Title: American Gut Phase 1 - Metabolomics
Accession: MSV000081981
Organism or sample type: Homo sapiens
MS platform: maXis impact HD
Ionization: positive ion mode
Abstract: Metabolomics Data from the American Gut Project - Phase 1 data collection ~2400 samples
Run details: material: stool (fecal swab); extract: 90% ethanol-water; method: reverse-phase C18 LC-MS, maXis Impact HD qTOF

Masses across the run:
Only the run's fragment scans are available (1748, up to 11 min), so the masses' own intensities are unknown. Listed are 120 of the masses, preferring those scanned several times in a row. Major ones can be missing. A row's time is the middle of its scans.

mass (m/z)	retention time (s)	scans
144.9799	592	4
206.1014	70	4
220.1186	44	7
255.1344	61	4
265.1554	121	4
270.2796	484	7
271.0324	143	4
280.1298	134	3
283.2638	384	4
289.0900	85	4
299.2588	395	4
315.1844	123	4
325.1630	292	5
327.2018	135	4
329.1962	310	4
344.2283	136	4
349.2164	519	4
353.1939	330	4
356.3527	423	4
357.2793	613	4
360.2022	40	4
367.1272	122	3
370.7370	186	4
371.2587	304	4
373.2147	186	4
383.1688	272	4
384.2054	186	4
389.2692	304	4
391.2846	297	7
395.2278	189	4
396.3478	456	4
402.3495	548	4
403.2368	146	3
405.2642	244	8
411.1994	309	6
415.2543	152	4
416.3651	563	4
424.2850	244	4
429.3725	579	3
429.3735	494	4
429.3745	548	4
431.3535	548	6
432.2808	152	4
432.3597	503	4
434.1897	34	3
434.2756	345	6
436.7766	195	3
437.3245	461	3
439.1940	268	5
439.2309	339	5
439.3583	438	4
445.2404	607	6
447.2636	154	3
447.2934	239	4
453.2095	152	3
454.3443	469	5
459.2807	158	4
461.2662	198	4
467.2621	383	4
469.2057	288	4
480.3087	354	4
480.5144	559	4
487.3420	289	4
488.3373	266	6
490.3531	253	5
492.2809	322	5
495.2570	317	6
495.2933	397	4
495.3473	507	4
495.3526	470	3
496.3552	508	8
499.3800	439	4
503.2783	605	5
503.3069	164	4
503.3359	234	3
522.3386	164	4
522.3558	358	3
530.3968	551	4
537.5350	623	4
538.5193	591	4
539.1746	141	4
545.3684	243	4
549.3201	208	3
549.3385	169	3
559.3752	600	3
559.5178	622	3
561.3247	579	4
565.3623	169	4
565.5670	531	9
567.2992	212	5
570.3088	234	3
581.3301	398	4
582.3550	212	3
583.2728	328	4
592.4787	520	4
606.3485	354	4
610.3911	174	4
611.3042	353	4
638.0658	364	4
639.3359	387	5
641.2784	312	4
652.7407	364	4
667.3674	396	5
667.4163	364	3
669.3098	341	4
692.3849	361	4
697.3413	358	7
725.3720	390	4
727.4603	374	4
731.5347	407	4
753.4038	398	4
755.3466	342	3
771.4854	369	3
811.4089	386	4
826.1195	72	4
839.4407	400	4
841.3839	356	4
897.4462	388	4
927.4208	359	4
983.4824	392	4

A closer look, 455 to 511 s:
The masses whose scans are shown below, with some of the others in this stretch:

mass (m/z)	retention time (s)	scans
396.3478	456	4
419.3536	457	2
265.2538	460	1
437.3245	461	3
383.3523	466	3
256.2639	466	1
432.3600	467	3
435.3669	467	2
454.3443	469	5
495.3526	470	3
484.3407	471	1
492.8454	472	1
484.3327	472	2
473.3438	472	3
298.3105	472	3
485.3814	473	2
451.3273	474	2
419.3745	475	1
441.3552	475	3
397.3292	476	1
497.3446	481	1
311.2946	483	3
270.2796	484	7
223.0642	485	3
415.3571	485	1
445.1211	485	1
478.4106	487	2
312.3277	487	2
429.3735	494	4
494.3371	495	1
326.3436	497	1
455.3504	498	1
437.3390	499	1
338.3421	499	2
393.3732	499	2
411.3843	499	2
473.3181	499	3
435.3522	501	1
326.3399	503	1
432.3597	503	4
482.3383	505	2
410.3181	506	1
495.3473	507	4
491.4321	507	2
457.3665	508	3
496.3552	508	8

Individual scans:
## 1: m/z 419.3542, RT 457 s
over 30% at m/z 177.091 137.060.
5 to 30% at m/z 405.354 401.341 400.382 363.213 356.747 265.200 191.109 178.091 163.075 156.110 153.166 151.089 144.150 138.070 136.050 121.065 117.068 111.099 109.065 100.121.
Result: By mass alone: 144.150 C7H18N3+, 137.060 C8H9O2+, 121.065 C8H9O+, 109.065 C7H9O+.

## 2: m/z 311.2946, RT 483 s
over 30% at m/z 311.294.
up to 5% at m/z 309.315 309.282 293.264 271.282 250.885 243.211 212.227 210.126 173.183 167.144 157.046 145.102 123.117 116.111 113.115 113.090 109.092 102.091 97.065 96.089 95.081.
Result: The ion is C20H39O2+. A better scan would help confirm this.

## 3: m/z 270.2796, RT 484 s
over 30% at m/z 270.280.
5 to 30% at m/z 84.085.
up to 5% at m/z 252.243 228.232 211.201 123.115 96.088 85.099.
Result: Tentative composition C17H36NO+.

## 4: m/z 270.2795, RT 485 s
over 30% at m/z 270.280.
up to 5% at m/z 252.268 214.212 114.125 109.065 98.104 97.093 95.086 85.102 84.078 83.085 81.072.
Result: Tentative composition C17H36NO+.

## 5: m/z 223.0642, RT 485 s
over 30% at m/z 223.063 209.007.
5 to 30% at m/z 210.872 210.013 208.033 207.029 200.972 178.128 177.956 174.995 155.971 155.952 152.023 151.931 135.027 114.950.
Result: Likely siloxane background ion. A better scan would help confirm this.

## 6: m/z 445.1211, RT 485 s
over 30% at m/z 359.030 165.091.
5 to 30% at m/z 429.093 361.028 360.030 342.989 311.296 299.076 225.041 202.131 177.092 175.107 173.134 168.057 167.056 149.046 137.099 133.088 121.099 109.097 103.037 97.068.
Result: By mass alone: 167.056 C6H7N4O2+, 149.046 C6H5N4O+.

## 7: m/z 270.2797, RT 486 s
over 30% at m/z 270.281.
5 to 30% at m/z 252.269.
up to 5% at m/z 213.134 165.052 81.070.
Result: Likely formula C17H35NO ([M+H]+, ion C17H36NO+).
Peak formulas, by exact mass:
- 81.070: C6H9+
- 252.269: C17H34N+ loss of H2O
- 270.281: C17H36NO+ (precursor)

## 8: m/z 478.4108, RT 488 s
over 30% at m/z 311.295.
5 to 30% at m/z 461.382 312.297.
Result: The ion is C26H56NO6+. Some main peaks are unassigned, so the spectrum may be mixed.

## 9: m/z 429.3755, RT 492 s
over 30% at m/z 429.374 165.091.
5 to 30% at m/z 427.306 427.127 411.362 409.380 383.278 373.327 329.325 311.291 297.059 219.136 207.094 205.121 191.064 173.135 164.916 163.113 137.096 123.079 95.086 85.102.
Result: By mass alone: 137.096 C9H13O+, 95.086 C7H11+.

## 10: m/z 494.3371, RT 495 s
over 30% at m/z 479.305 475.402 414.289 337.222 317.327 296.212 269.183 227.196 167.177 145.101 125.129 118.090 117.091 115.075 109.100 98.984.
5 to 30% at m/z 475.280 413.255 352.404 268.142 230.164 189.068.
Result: By mass alone: 145.101 C11H13+, 117.091 C6H13O2+, 115.075 C6H11O2+.

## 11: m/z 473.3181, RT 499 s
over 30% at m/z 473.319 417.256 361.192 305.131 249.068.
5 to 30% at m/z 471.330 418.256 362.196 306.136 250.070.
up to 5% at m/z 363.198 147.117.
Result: Likely formula C29H45O3P ([M+H]+, ion C29H46O3P+).

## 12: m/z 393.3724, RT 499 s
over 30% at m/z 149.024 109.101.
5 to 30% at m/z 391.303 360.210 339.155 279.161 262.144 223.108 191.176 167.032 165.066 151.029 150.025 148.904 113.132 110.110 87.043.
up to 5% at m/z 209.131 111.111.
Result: Tentative composition C26H49O2+. A better scan would help confirm this.
Peak formulas, by exact mass:
- 87.043: C4H7O2+
- 109.101: C8H13+
- 113.132: C8H17+

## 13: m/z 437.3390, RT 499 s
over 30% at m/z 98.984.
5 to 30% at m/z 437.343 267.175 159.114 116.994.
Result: Tentative composition C28H46NaO2+. Another ion of the same compound would help confirm this.

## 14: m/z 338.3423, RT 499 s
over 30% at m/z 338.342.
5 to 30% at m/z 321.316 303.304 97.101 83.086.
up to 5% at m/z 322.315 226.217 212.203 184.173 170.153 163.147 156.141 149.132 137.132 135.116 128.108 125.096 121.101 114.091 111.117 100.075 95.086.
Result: A weak lead: FA 22:1 amide, C22H43NO, [M+H]+.
Peak formulas, by exact mass:
- 83.086: C6H11+
- 95.086: C7H11+
- 97.101: C7H13+
- 100.075: C5H10NO+
- 111.117: C8H15+
- 114.091: C6H12NO+
- 121.101: C9H13+
- 125.096: C8H13O+
- 128.108: C7H14NO+
- 135.116: C10H15+
- 149.132: C11H17+
- 170.153: C10H20NO+
- 226.217: C14H28NO+
- 303.304: C22H39+ loss of H2O + NH3
- 321.316: C22H41O+ loss of NH3
- 338.342: C22H44NO+ (precursor)

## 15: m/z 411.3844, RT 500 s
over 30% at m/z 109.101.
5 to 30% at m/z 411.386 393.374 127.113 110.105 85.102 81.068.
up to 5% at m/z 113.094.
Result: Likely formula C26H50O3 ([M+H]+, ion C26H51O3+). A better scan would help confirm this.
Structure candidates for C26H50O3 [M+H]+, most likely first:
- 4-(oxolan-2-yl)butan-2-yl octadecanoate, CCCCCCCCCCCCCCCCCC(=O)OC(C)CCC1CCCO1, p=0.13
- octyl (Z,12R)-12-hydroxyoctadec-9-enoate, CCCCCCCCOC(=O)CCCCCCCC=CCC(O)CCCCCC, p=0.03
- other, p=0.84
Peak formulas, by exact mass:
- 85.102: C6H13+
- 109.101: C8H13+
- 393.374: C26H49O2+ loss of H2O
- 411.386: C26H51O3+ (precursor)

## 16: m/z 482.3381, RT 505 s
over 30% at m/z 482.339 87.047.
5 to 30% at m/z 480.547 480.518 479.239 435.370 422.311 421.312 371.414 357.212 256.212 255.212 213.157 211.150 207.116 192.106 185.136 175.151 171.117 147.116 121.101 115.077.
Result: By mass alone: 171.117 C13H15+, 121.101 C9H13+.

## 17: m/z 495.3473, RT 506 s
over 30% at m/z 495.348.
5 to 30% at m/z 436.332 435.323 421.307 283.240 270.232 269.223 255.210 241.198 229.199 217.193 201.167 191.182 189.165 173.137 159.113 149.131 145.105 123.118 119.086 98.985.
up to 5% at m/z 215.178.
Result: Tentative composition C32H47O4+.

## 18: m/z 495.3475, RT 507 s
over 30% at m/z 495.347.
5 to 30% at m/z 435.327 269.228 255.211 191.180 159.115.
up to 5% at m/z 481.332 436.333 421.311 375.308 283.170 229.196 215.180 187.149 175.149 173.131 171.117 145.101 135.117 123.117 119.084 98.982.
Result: Tentative composition C32H47O4+.
Peak formulas, by exact mass:
- 123.117: C9H15+
- 135.117: C10H15+
- 145.101: C11H13+
- 171.117: C13H15+
- 175.149: C13H19+
- 187.149: C14H19+
- 191.180: C14H23+
- 215.180: C16H23+
- 229.196: C17H25+
- 255.211: C19H27+
- 283.170: C19H23O2+
- 421.311: C29H41O2+ loss of C3H6O2
- 435.327: C30H43O2+ loss of C2H4O2
- 481.332: C31H45O4+ loss of CH2
- 495.347: C32H47O4+ (precursor)

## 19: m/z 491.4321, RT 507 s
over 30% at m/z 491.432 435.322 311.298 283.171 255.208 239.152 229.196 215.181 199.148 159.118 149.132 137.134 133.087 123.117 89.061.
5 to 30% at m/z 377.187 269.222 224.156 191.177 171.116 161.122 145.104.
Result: The ion is C28H59O6+. A better scan would help confirm this.

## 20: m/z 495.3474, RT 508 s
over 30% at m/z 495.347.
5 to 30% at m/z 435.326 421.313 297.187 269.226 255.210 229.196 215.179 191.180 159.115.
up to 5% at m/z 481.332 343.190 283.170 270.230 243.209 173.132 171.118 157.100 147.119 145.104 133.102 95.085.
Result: The ion is C32H47O4+.

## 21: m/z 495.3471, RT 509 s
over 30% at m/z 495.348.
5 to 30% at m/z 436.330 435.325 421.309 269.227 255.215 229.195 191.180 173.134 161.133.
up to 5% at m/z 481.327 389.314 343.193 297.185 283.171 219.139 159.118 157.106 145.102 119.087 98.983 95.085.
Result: The ion is C32H47O4+.

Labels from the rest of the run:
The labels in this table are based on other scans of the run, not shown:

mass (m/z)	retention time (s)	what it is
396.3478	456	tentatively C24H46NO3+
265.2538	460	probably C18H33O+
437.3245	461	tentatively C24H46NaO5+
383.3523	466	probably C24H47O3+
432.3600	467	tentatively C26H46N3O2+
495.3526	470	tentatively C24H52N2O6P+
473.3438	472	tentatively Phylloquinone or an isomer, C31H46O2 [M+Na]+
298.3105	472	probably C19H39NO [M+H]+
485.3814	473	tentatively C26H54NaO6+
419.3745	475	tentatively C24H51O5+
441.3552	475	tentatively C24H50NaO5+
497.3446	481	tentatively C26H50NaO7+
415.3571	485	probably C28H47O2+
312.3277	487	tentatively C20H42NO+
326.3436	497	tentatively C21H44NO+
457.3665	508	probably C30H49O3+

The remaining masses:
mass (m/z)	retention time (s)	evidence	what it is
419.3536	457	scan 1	no label
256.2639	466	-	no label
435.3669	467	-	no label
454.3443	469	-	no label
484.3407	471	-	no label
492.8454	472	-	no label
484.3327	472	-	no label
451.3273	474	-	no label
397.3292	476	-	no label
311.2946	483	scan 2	probably C20H39O2+
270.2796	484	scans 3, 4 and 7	probably C17H35NO [M+H]+
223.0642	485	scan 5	probably a siloxane background ion
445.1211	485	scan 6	no label
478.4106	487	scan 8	probably C26H56NO6+ (the spectrum may be mixed)
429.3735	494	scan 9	no label
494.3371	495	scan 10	no label
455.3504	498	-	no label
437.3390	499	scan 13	tentatively C28H46NaO2+
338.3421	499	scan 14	tentatively FA 22:1 amide, C22H43NO [M+H]+, usually a lab contaminant
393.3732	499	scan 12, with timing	probably [M+H-H2O]+ of the molecule that gives 411.3843 (C26H50O3)
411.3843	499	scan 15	probably C26H50O3 [M+H]+
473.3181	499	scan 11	probably C29H45O3P [M+H]+
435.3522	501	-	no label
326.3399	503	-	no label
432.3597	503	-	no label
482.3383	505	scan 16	no label
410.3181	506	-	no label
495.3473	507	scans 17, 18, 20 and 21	tentatively C32H47O4+
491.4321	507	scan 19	probably C28H59O6+
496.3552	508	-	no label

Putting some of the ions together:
- At 499 s, 2 masses probably come from one molecule, C26H50O3: 411.3843 [M+H]+ and 393.3732 [M+H-H2O]+.